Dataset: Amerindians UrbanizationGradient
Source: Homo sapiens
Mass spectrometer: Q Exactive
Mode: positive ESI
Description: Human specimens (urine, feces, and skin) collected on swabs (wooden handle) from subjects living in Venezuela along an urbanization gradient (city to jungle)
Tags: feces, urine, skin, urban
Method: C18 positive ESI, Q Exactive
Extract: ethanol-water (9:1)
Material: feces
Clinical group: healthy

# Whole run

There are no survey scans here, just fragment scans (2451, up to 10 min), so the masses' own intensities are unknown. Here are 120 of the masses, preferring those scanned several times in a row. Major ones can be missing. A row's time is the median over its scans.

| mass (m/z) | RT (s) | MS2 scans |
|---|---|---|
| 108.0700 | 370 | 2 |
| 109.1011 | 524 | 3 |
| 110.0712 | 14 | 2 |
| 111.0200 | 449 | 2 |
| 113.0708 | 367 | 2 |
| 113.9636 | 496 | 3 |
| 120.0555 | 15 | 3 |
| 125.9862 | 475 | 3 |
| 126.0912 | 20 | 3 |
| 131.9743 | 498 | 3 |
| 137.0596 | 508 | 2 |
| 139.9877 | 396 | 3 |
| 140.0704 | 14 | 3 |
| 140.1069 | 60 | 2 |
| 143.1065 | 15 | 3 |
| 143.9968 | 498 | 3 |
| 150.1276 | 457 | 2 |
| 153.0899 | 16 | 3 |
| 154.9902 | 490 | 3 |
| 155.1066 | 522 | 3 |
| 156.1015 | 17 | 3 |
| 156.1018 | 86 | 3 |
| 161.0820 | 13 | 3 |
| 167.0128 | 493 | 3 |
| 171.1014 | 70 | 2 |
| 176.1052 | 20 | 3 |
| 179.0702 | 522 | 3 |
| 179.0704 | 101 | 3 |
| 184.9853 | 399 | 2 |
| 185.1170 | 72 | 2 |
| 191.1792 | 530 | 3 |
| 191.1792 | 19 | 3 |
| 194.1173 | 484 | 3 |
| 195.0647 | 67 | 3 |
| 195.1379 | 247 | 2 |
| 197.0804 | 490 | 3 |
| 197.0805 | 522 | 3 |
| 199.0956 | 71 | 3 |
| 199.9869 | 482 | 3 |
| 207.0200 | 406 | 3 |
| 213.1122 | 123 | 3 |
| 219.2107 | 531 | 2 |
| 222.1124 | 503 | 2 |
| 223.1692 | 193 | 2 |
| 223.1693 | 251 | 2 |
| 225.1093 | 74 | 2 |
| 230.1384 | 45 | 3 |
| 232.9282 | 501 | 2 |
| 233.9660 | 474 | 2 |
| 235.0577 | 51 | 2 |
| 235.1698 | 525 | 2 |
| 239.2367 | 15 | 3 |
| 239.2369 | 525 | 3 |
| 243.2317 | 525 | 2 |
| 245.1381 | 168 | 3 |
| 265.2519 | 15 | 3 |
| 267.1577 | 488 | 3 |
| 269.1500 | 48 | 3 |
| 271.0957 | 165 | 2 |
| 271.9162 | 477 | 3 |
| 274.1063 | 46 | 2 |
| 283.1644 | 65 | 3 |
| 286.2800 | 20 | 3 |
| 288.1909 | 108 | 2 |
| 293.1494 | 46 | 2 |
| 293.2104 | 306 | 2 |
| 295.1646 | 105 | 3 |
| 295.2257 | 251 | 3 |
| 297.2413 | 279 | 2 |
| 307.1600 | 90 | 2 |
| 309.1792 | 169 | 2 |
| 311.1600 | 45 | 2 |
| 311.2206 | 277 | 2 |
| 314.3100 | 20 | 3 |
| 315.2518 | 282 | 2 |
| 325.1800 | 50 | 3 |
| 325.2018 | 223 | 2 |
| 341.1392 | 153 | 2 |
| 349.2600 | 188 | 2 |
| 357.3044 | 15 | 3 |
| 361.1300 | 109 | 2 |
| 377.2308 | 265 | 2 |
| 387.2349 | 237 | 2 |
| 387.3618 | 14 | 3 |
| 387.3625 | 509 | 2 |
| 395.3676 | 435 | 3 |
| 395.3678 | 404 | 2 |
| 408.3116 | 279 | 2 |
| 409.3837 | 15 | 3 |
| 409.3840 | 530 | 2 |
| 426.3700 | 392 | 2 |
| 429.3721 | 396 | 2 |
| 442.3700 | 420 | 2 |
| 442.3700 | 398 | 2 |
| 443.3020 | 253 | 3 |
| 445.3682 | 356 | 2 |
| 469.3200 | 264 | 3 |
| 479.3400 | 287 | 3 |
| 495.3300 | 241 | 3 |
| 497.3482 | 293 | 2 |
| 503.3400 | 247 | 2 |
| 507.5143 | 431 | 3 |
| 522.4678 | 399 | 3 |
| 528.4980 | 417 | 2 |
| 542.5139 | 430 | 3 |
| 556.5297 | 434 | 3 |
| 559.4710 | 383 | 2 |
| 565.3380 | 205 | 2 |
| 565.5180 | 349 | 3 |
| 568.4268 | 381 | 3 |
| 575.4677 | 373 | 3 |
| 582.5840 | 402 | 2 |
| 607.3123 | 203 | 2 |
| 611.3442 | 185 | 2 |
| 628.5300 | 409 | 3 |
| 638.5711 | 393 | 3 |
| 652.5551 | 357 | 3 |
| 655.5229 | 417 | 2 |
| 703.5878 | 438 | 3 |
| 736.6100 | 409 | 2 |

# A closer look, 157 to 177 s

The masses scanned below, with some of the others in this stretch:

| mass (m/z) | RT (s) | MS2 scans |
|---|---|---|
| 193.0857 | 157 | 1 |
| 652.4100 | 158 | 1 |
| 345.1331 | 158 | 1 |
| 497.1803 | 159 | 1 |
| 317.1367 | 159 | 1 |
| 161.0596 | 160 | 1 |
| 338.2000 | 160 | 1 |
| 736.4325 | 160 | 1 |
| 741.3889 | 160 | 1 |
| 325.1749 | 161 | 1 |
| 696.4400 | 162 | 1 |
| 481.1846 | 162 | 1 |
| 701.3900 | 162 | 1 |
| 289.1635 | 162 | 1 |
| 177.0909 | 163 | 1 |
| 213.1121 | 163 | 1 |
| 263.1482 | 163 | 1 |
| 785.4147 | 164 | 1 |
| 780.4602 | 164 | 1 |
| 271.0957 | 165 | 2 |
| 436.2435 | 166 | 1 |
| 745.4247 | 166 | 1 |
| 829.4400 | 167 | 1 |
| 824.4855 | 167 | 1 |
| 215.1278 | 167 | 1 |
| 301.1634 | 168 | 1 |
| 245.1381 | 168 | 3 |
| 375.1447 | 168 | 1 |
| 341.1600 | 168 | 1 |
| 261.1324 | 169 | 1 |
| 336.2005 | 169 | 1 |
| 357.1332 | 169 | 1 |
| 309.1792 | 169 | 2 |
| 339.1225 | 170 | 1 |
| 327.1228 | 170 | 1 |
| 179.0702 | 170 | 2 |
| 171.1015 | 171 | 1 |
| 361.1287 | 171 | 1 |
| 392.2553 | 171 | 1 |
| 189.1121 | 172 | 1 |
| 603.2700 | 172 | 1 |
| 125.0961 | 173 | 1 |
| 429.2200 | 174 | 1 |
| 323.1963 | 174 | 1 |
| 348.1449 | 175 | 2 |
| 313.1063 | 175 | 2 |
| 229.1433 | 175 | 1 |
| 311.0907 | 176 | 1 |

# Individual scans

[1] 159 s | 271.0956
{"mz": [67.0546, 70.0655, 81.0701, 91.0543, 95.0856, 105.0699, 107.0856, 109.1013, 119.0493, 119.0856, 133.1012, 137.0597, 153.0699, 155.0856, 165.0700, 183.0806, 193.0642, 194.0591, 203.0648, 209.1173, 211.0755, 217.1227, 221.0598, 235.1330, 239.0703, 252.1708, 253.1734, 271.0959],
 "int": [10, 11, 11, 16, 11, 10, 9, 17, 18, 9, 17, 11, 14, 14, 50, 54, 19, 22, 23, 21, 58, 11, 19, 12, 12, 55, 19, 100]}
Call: Losses from the precursor: CH4O to 239.0703, C2H4O2 to 211.0755. Low-mass fragments fit 155.0856 C12H11+, 119.0856 C9H11+, 109.1013 C8H13+, 107.0856 C8H11+, 105.0699 C8H9+, 95.0856 C7H11+, 91.0543 C7H7+, 81.0701 C6H9+, 70.0655 C4H8N+, 67.0546 C5H7+. Commonly read as 91.0543 (benzyl or tropylium), 70.0655 (proline immonium), though other structures fit.

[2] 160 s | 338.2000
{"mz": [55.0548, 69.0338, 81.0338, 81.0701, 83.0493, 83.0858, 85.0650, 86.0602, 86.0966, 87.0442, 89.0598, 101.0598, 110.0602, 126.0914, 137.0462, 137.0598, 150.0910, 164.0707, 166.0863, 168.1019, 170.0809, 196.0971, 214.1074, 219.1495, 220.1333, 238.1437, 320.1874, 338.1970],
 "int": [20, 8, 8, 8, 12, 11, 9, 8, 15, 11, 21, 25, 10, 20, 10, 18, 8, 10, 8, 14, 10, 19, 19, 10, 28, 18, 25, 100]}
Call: Low-mass fragments fit 89.0598 C4H9O2+, 87.0442 C4H7O2+, 86.0966 C5H12N+, 86.0602 C4H8NO+, 83.0858 C6H11+, 81.0701 C6H9+, 55.0548 C4H7+. Commonly read as 89.0598 (polyethylene glycol unit), 86.0966 (leucine or isoleucine immonium), though other structures fit. Tentative formulas, best first: C15H32NO5S+ 0.13.

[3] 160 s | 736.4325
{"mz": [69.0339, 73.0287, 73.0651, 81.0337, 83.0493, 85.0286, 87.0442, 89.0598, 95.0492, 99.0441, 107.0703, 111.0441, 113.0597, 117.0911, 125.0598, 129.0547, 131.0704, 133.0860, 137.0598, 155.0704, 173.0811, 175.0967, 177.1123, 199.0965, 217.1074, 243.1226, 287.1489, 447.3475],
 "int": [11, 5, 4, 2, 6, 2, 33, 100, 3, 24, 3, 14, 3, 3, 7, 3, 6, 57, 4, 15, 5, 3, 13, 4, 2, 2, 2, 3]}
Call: Likely formula C32H62O17 ([M+NH4]+, ion C32H66NO17+).
Peaks:
- m/z 177.1123 C8H17O4+
- m/z 173.0811 C8H13O4+
- m/z 155.0704 C8H11O3+
- m/z 131.0704 C6H11O3+
- m/z 125.0598 C7H9O2+
- m/z 111.0441 C6H7O2+
- m/z 99.0441 C5H7O2+
- m/z 89.0598 C4H9O2+
- m/z 87.0442 C4H7O2+
- m/z 83.0493 C5H7O+
- m/z 73.0287 C3H5O2+
- m/z 69.0339 C4H5O+
Structure candidates for C32H62O17 [M+NH4]+, most likely first:
- 12% OCCOCCOCCOCCOCCOCCOCCOC1COC2C(OCCOCCOCCOCCOCCOCCO)COC12 (in silico)
- 88% other

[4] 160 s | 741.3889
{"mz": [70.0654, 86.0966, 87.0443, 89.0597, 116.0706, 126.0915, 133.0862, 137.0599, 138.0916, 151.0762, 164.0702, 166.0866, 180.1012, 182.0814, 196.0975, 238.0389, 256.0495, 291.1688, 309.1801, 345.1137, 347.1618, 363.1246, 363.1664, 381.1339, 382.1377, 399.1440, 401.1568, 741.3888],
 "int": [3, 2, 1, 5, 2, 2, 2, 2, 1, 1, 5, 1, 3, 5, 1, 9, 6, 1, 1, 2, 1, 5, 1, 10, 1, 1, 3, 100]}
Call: Appears at about the same time as scan 3, and the two masses fit one molecule, C32H62O17, as [M+NH4]+ there and [M+Na]+ here. Without that clue: Low-mass fragments fit 116.0706 C5H10NO2+, 89.0597 C4H9O2+, 87.0443 C4H7O2+, 86.0966 C5H12N+, 70.0654 C4H8N+. Commonly read as 89.0597 (polyethylene glycol unit), 86.0966 (leucine or isoleucine immonium), 70.0654 (proline immonium), though other structures fit.

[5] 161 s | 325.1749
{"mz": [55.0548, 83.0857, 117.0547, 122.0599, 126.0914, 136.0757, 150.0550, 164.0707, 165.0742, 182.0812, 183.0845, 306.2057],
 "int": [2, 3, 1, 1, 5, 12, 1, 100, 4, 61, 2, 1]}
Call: Tentative composition C16H25N2O5+. This spectrum alone may not be enough to confirm it.
Peaks:
- m/z 182.0812 C9H12NO3+
- m/z 164.0707 C9H10NO2+
- m/z 136.0757 C8H10NO+
- m/z 126.0914 C7H12NO+

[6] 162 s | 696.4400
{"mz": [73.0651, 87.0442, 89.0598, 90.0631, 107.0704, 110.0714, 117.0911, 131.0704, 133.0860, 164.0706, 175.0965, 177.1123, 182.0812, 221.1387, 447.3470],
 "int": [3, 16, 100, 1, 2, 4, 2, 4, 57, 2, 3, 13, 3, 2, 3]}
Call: Likely HO-PEG15-OH, OCCOCCOCCOCCOCCOCCOCCOCCOCCOCCOCCOCCOCCOCCOCCO (C30H62O16, [M+NH4]+). Class: Organooxygen compounds.
Peaks:
- m/z 177.1123 C8H17O4+ (*CCOCCOCCOCCO)
- m/z 131.0704 C6H11O3+
- m/z 89.0598 C4H9O2+ (*CCOCCO)
- m/z 87.0442 C4H7O2+
Structure candidates for C30H62O16 [M+NH4]+, most likely first:
- 89% HO-PEG15-OH, OCCOCCOCCOCCOCCOCCOCCOCCOCCOCCOCCOCCOCCOCCOCCO
- 11% other

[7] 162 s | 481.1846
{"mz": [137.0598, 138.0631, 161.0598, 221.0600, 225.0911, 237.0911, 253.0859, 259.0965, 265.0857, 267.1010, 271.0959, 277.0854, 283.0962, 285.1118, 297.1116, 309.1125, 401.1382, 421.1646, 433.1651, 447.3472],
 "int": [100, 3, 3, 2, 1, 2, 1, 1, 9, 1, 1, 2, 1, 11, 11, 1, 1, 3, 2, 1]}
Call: Tentative composition C27H29O8+.
Peaks:
- m/z 297.1116 C18H17O4+
- m/z 285.1118 C17H17O4+
- m/z 265.0857 C17H13O3+
- m/z 137.0598 C8H9O2+

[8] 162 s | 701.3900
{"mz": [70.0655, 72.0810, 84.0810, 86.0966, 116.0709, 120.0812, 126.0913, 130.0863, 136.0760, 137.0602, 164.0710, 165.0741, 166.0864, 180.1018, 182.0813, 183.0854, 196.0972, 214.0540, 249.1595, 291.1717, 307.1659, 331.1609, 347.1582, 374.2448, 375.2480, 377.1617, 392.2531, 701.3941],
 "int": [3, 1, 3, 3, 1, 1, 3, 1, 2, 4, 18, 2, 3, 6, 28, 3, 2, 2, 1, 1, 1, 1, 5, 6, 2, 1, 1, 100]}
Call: Elutes with scan 6, and the two masses fit one molecule, C30H62O16, as [M+NH4]+ there and [M+Na]+ here. Going by this scan only: Low-mass fragments fit 86.0966 C5H12N+, 84.0810 C5H10N+, 70.0655 C4H8N+.

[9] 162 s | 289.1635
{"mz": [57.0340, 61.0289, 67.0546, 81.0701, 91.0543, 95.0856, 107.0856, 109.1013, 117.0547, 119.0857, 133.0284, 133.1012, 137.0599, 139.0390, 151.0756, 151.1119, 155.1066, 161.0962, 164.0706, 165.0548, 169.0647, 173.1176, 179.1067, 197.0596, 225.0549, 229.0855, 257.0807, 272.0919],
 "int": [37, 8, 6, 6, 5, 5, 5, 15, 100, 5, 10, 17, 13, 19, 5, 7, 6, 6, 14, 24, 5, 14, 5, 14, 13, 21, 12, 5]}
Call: Tentative composition C14H25O6+.
Peaks:
- m/z 179.1067 C11H15O2+
- m/z 173.1176 C9H17O3+
- m/z 161.0962 C11H13O+
- m/z 155.1066 C9H15O2+
- m/z 151.1119 C10H15O+
- m/z 151.0756 C9H11O2+
- m/z 139.0390 C7H7O3+
- m/z 137.0599 C8H9O2+
- m/z 133.0284 C8H5O2+
- m/z 119.0857 C9H11+
- m/z 117.0547 C5H9O3+
- m/z 109.1013 C8H13+
- m/z 107.0856 C8H11+
- m/z 95.0856 C7H11+
- m/z 91.0543 C7H7+
- m/z 81.0701 C6H9+
- m/z 67.0546 C5H7+
- m/z 61.0289 C2H5O2+
- m/z 57.0340 C3H5O+
Structure candidates for C14H24O6 [M+H]+, most likely first:
- 14% CCCCOC(=O)CCC1(C)OCC2OCC(O)C2O1
- 86% other

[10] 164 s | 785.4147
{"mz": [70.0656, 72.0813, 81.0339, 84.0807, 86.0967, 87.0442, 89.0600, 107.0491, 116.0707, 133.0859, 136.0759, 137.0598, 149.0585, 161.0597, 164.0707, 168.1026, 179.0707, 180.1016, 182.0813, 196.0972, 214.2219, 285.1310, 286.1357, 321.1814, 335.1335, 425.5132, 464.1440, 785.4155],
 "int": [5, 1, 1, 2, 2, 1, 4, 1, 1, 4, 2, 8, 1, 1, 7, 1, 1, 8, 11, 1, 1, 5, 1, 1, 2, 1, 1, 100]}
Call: Low-mass fragments fit 116.0707 C5H10NO2+, 89.0600 C4H9O2+, 87.0442 C4H7O2+, 86.0967 C5H12N+, 84.0807 C5H10N+, 81.0339 C5H5O+, 72.0813 C4H10N+, 70.0656 C4H8N+. Commonly read as 89.0600 (polyethylene glycol unit), 86.0967 (leucine or isoleucine immonium), 70.0656 (proline immonium), though other structures fit.

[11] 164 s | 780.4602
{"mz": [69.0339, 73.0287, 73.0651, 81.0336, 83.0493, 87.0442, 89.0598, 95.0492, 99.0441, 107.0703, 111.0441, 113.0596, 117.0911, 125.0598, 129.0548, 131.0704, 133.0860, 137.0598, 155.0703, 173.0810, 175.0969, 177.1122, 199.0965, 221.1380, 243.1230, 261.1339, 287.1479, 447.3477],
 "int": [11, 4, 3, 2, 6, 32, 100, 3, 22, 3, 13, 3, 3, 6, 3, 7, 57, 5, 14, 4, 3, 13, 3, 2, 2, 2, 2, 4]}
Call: Low-mass fragments fit 89.0598 C4H9O2+, 87.0442 C4H7O2+. Commonly read as 89.0598 (polyethylene glycol unit), though other structures fit.

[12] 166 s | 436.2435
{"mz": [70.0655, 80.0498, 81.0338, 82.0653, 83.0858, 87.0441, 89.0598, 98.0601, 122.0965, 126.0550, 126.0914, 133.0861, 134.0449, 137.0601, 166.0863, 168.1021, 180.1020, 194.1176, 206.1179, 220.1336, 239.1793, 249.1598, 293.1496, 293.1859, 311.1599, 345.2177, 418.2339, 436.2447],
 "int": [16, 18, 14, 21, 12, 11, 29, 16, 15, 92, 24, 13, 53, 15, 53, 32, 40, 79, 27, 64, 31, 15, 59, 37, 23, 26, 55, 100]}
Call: Tentative composition C22H34N3O6+.
Peaks:
- m/z 436.2447 C22H34N3O6+ (precursor)
- m/z 418.2339 C22H32N3O5+ (loss of H2O)
- m/z 345.2177 C20H29N2O3+ (loss of C2H5NO3)
- m/z 311.1599 C15H23N2O5+
- m/z 293.1859 C16H25N2O3+
- m/z 293.1496 C15H21N2O4+
- m/z 249.1598 C14H21N2O2+
- m/z 239.1793 C18H23+
- m/z 220.1336 C13H18NO2+
- m/z 206.1179 C12H16NO2+
- m/z 194.1176 C11H16NO2+
- m/z 180.1020 C10H14NO2+
- m/z 168.1021 C9H14NO2+
- m/z 166.0863 C9H12NO2+
- m/z 137.0601 C8H9O2+
- m/z 134.0449 C4H8NO4+
- m/z 126.0914 C7H12NO+
- m/z 126.0550 C6H8NO2+
- m/z 122.0965 C8H12N+
- m/z 98.0601 C5H8NO+
- m/z 87.0441 C4H7O2+
- m/z 83.0858 C6H11+
- m/z 82.0653 C5H8N+
- m/z 81.0338 C5H5O+
- m/z 80.0498 C5H6N+
- m/z 70.0655 C4H8N+

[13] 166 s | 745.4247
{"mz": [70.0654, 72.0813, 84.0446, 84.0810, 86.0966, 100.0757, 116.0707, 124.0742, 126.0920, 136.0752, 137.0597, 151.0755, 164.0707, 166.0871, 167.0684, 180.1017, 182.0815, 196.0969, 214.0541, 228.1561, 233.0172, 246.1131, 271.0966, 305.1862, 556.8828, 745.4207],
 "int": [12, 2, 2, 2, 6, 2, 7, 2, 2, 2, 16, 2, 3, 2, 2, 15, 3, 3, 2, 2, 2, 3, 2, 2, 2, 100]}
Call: Low-mass fragments fit 126.0920 C7H12NO+, 116.0707 C5H10NO2+, 86.0966 C5H12N+, 84.0810 C5H10N+, 84.0446 C4H6NO+, 72.0813 C4H10N+, 70.0654 C4H8N+. Commonly read as 86.0966 (leucine or isoleucine immonium), 84.0446 (glutamate or glutamine fragment), 70.0654 (proline immonium), though other structures fit.

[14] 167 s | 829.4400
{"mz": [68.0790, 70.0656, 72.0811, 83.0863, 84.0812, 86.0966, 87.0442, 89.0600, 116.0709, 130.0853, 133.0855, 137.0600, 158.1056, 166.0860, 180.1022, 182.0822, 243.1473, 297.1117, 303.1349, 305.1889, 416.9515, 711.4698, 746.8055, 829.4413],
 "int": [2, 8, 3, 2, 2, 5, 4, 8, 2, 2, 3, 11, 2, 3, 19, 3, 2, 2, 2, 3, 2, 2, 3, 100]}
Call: Low-mass fragments fit 116.0709 C5H10NO2+, 89.0600 C4H9O2+, 87.0442 C4H7O2+, 86.0966 C5H12N+, 84.0812 C5H10N+, 83.0863 C6H11+, 72.0811 C4H10N+, 70.0656 C4H8N+. Commonly read as 89.0600 (polyethylene glycol unit), 86.0966 (leucine or isoleucine immonium), 70.0656 (proline immonium), though other structures fit.

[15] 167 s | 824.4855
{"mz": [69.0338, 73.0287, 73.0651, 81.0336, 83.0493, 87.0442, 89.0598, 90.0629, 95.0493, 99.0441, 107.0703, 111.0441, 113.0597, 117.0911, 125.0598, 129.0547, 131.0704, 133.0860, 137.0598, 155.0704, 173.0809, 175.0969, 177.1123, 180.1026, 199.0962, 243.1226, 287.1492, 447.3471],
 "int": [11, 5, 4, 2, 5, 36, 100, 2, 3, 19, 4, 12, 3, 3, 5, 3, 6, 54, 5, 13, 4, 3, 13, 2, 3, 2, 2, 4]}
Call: Tentative composition C36H74NO19+.
Peaks:
- m/z 447.3471 C28H47O4+
- m/z 177.1123 C8H17O4+
- m/z 173.0809 C8H13O4+
- m/z 155.0704 C8H11O3+
- m/z 137.0598 C8H9O2+
- m/z 131.0704 C6H11O3+
- m/z 125.0598 C7H9O2+
- m/z 111.0441 C6H7O2+
- m/z 99.0441 C5H7O2+
- m/z 89.0598 C4H9O2+
- m/z 87.0442 C4H7O2+
- m/z 83.0493 C5H7O+
- m/z 73.0651 C4H9O+
- m/z 73.0287 C3H5O2+
- m/z 69.0338 C4H5O+
Structure candidates for C36H70O19 [M+NH4]+, most likely first:
- 9% OCCOCCOCCOCCOCCOCCOCCOCCOC1COC2C(OCCOCCOCCOCCOCCOCCOCCO)COC12 (in silico)
- 3% OCCOCCOCCOCCOCCOCCOCCOCCOCCOC1COC2C(OCCOCCOCCOCCOCCOCCO)COC12 (in silico)
- 88% other

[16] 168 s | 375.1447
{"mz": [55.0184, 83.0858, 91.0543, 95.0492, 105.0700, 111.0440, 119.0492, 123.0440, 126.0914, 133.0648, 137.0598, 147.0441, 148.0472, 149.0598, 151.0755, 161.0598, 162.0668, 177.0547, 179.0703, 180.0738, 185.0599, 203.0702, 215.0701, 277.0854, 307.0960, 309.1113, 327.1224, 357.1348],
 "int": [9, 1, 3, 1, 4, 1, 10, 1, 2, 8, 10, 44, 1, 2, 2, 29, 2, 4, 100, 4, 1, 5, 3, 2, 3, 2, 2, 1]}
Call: Likely formula C20H22O7 ([M+H]+, ion C20H23O7+).
Peaks:
- m/z 203.0702 C12H11O3+
- m/z 179.0703 C10H11O3+
- m/z 177.0547 C10H9O3+
- m/z 161.0598 C10H9O2+
- m/z 147.0441 C9H7O2+
- m/z 137.0598 C8H9O2+
- m/z 133.0648 C9H9O+
- m/z 119.0492 C8H7O+
- m/z 105.0700 C8H9+
- m/z 55.0184 C3H3O+
Structure candidates for C20H22O7 [M+H]+, most likely first:
- 21% Erythro-Guaiacylglycerol-beta-coniferyl aldehyde ether, COc1cc(C(O)C(CO)Oc2ccc(C=CC=O)cc2OC)ccc1O
- 12% COc1cc(C(O)C(O)COc2ccc(C=CC=O)cc2OC)ccc1O
- 67% other

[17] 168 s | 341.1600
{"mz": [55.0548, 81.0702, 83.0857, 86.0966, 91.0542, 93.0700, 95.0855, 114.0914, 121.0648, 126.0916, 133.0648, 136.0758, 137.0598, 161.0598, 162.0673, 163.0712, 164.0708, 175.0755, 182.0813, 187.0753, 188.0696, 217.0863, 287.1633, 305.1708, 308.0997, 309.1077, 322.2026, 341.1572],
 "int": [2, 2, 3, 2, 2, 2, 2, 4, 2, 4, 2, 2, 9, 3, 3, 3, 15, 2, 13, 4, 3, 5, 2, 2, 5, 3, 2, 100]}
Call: Low-mass fragments fit 95.0855 C7H11+, 93.0700 C7H9+, 91.0542 C7H7+, 86.0966 C5H12N+, 83.0857 C6H11+, 81.0702 C6H9+, 55.0548 C4H7+. Commonly read as 86.0966 (leucine or isoleucine immonium), though other structures fit. Tentative formulas, best first: C18H21N4O3+ 0.25.

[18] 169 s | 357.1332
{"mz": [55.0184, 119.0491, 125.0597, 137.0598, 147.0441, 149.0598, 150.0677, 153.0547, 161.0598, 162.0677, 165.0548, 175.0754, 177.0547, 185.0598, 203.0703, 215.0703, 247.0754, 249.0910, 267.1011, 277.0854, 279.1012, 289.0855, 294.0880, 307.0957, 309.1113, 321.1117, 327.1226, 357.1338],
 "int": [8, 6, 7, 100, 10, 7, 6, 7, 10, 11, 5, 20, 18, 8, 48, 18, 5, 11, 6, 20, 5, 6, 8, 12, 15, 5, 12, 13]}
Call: Composition C20H21O6+; not identified further.
Peaks:
- m/z 357.1338 C20H21O6+ (precursor)
- m/z 327.1226 C19H19O5+ (loss of CH2O)
- m/z 321.1117 C20H17O4+ (loss of 2 H2O)
- m/z 309.1113 C19H17O4+ (loss of CH4O2)
- m/z 307.0957 C19H15O4+
- m/z 289.0855 C19H13O3+
- m/z 279.1012 C18H15O3+ (loss of C2H6O3)
- m/z 277.0854 C18H13O3+
- m/z 267.1011 C17H15O3+ (loss of C3H6O3)
- m/z 249.0910 C17H13O2+
- m/z 247.0754 C17H11O2+
- m/z 215.0703 C13H11O3+
- m/z 203.0703 C12H11O3+
- m/z 185.0598 C12H9O2+
- m/z 177.0547 C10H9O3+
- m/z 175.0754 C11H11O2+
- m/z 165.0548 C9H9O3+
- m/z 162.0677 C10H10O2+•
- m/z 161.0598 C10H9O2+
- m/z 153.0547 C8H9O3+
- m/z 149.0598 C9H9O2+
- m/z 147.0441 C9H7O2+
- m/z 137.0598 C8H9O2+
- m/z 125.0597 C7H9O2+
- m/z 119.0491 C8H7O+
- m/z 55.0184 C3H3O+
Structure candidates, most likely first:
- 17% Balanophonin, COc1cc(C2Oc3c(OC)cc(C=CC=O)cc3C2CO)ccc1O as [M+H]+
- 4% Erythro-Guaiacylglycerol-beta-coniferyl aldehyde ether, COc1cc(C(O)C(CO)Oc2ccc(C=CC=O)cc2OC)ccc1O as [M+H-H2O]+
- 3% Pluviatilol, COc1cc(C2OCC3C(c4ccc5c(c4)OCO5)OCC23)ccc1O as [M+H]+
- 76% other

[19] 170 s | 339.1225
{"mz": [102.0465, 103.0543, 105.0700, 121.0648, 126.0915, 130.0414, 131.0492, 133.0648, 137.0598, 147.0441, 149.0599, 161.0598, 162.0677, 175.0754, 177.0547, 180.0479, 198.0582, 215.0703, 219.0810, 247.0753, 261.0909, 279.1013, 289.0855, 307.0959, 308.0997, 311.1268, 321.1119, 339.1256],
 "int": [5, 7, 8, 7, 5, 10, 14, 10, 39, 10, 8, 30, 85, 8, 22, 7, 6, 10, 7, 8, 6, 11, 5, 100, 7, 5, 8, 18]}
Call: Appears at about the same time as scan 16, and the two masses fit one molecule, C20H22O7, as [M+H]+ there and [M+H-2H2O]+ here. The ion is then C20H19O5+.
Peaks:
- m/z 339.1256 C20H19O5+ (precursor)
- m/z 321.1119 C20H17O4+ (loss of H2O)
- m/z 311.1268 C19H19O4+ (loss of CO)
- m/z 307.0959 C19H15O4+ (loss of CH4O)
- m/z 289.0855 C19H13O3+
- m/z 279.1013 C18H15O3+ (loss of C2H4O2)
- m/z 261.0909 C18H13O2+ (loss of C2H6O3)
- m/z 247.0753 C17H11O2+ (loss of C3H8O3)
- m/z 219.0810 C16H11O+
- m/z 215.0703 C13H11O3+
- m/z 177.0547 C10H9O3+
- m/z 175.0754 C11H11O2+
- m/z 162.0677 C10H10O2+•
- m/z 161.0598 C10H9O2+
- m/z 149.0599 C9H9O2+
- m/z 147.0441 C9H7O2+
- m/z 137.0598 C8H9O2+
- m/z 133.0648 C9H9O+
- m/z 131.0492 C9H7O+
- m/z 121.0648 C8H9O+
- m/z 105.0700 C8H9+
- m/z 103.0543 C8H7+

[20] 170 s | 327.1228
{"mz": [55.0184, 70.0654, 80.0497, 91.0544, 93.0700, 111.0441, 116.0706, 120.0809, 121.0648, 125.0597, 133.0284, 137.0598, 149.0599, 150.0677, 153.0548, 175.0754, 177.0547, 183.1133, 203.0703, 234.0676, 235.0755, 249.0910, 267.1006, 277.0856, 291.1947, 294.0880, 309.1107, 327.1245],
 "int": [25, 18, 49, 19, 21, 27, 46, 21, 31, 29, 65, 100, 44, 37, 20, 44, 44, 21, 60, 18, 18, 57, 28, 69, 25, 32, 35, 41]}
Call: Losses from the precursor: C2H4O2 to 267.1006. Low-mass fragments fit 120.0809 C8H10N+, 116.0706 C5H10NO2+, 93.0700 C7H9+, 91.0544 C7H7+, 80.0497 C5H6N+, 70.0654 C4H8N+, 55.0184 C3H3O+. Commonly read as 120.0809 (phenylalanine immonium), 91.0544 (benzyl or tropylium), 70.0654 (proline immonium), though other structures fit.

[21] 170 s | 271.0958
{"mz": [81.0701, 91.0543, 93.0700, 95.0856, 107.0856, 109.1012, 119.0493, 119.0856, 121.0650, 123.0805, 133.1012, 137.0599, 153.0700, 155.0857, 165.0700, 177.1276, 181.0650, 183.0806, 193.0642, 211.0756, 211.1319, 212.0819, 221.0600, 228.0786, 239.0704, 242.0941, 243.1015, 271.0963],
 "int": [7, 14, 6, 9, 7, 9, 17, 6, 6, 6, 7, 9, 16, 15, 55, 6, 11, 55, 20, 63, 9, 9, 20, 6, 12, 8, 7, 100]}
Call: [M+H]+ of C16H14O4; a weak lead is COc1cc(C=Cc2ccc(O)c(C=O)c2)ccc1O or something close to it. Class: Stilbenes.
Peaks:
- m/z 271.0963 C16H15O4+ (precursor)
- m/z 243.1015 C15H15O3+ (loss of CO)
- m/z 242.0941 C15H14O3+•
- m/z 239.0704 C15H11O3+ (loss of CH4O)
- m/z 221.0600 C15H9O2+
- m/z 211.0756 C14H11O2+ (loss of C2H4O2)
- m/z 193.0642 C14H9O+ (loss of C2H6O3)
- m/z 183.0806 C13H11O+ (loss of C3H4O3)
- m/z 181.0650 C13H9O+ (loss of C3H6O3)
- m/z 165.0700 C13H9+
- m/z 155.0857 C12H11+
- m/z 153.0700 C12H9+
- m/z 137.0599 C8H9O2+
- m/z 123.0805 C8H11O+
- m/z 121.0650 C8H9O+
- m/z 119.0856 C9H11+
- m/z 119.0493 C8H7O+
- m/z 107.0856 C8H11+
- m/z 93.0700 C7H9+
- m/z 91.0543 C7H7+
- m/z 81.0701 C6H9+
Structure candidates for C16H14O4 [M+H]+, most likely first:
- 12% COc1cc(C=Cc2ccc(O)c(C=O)c2)ccc1O
- 5% COc1cc(C=Cc2ccc(O)cc2)cc(C=O)c1O (in silico)
- 83% other

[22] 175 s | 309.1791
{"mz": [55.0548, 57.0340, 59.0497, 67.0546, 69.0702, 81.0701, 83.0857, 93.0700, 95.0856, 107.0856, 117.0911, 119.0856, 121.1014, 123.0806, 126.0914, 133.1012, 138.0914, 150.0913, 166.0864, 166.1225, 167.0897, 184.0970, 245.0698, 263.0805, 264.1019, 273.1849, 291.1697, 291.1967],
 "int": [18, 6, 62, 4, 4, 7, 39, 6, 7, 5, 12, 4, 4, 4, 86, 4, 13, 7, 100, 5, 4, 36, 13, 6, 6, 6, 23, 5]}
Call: Tentative composition C16H25N2O4+.
Peaks:
- m/z 291.1697 C16H23N2O3+ (loss of H2O)
- m/z 184.0970 C9H14NO3+
- m/z 166.1225 C10H16NO+
- m/z 166.0864 C9H12NO2+
- m/z 150.0913 C9H12NO+
- m/z 138.0914 C8H12NO+
- m/z 126.0914 C7H12NO+
- m/z 119.0856 C9H11+
- m/z 117.0911 C6H13O2+
- m/z 107.0856 C8H11+
- m/z 95.0856 C7H11+
- m/z 93.0700 C7H9+
- m/z 83.0857 C6H11+
- m/z 81.0701 C6H9+
- m/z 69.0702 C5H9+
- m/z 67.0546 C5H7+
- m/z 59.0497 C3H7O+
- m/z 57.0340 C3H5O+
- m/z 55.0548 C4H7+

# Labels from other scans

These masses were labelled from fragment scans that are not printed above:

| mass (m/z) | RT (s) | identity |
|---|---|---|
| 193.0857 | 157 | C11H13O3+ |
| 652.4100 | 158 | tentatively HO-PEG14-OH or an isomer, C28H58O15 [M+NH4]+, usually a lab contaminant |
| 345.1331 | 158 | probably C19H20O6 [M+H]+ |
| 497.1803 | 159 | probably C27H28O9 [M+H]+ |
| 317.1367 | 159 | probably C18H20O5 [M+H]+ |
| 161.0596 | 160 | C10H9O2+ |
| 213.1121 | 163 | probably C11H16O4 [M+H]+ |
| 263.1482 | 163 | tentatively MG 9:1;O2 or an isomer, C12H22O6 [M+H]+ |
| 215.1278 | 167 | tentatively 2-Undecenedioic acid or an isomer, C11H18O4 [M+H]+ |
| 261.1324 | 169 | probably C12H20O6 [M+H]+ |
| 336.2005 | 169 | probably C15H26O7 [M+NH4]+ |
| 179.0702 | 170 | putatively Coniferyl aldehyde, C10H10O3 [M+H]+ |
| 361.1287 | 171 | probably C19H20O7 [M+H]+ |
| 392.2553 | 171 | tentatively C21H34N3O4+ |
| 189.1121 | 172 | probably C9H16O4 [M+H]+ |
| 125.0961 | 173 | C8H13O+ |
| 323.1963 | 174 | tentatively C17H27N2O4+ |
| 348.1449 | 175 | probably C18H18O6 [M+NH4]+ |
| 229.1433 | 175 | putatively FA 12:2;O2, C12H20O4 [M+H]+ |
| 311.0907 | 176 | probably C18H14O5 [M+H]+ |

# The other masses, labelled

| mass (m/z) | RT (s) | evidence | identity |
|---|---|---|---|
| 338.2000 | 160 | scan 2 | unassigned |
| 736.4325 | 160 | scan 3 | probably C32H62O17 [M+NH4]+ |
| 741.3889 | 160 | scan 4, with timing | probably [M+Na]+ of the molecule that gives 736.4325 (C32H62O17) |
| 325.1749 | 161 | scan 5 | tentatively C16H25N2O5+ |
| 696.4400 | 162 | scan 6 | likely HO-PEG15-OH, C30H62O16 [M+NH4]+, usually a lab contaminant |
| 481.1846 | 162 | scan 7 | tentatively C27H29O8+ |
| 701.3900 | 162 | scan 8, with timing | probably [M+Na]+ of the molecule that gives 696.4400 (likely HO-PEG15-OH), usually a lab contaminant |
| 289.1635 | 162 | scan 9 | tentatively C14H25O6+ |
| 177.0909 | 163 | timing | probably [M+H-2H2O]+ of the molecule that gives 213.1121 (C11H16O4) |
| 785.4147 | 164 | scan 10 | unassigned |
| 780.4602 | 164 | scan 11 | unassigned |
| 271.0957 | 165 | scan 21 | tentatively COc1cc(C=Cc2ccc(O)c(C=O)c2)ccc1O or an isomer, C16H14O4 [M+H]+ |
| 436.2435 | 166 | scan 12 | tentatively C22H34N3O6+ |
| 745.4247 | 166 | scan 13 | unassigned |
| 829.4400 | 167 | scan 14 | unassigned |
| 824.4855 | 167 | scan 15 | tentatively C36H74NO19+ |
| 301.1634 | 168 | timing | probably [M+H-H2O]+ of the molecule that gives 336.2005 (C15H26O7) |
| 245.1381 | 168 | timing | probably [M+H-H2O]+ of the molecule that gives 263.1482 (tentatively MG 9:1;O2 or an isomer) |
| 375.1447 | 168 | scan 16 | probably C20H22O7 [M+H]+ |
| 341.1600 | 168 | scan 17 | unassigned |
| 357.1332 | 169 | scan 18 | C20H21O6+ |
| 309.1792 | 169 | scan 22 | tentatively C16H25N2O4+ |
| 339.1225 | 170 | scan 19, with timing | probably [M+H-2H2O]+ of the molecule that gives 375.1447 (C20H22O7) |
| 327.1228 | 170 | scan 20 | unassigned |
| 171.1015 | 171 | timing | probably [M+H-H2O]+ of the molecule that gives 189.1121 (C9H16O4) |
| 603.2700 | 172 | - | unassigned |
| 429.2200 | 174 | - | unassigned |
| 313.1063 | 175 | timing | probably [M+H-H2O]+ of the molecule that gives 348.1449 (C18H18O6) |

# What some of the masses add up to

- At 160 s, 2 masses probably come from one molecule, C32H62O17: 736.4325 [M+NH4]+ and 741.3889 [M+Na]+.
- At 162 s, 2 masses probably come from one molecule, likely HO-PEG15-OH (C30H62O16), usually a lab contaminant: 696.4400 [M+NH4]+ and 701.3900 [M+Na]+.
- At 163 s, 2 masses probably come from one molecule, C11H16O4: 213.1121 [M+H]+ and 177.0909 [M+H-2H2O]+.
- At 163 s, 2 masses probably come from one molecule, tentatively MG 9:1;O2 or an isomer (C12H22O6): 263.1482 [M+H]+ and 245.1381 [M+H-H2O]+.
- At 168 s, 2 masses probably come from one molecule, C20H22O7: 375.1447 [M+H]+ and 339.1225 [M+H-2H2O]+.
- At 169 s, 2 masses probably come from one molecule, C15H26O7: 336.2005 [M+NH4]+ and 301.1634 [M+H-H2O]+.
- At 172 s, 2 masses probably come from one molecule, C9H16O4: 189.1121 [M+H]+ and 171.1015 [M+H-H2O]+.
- At 175 s, 2 masses probably come from one molecule, C18H18O6: 348.1449 [M+NH4]+ and 313.1063 [M+H-H2O]+.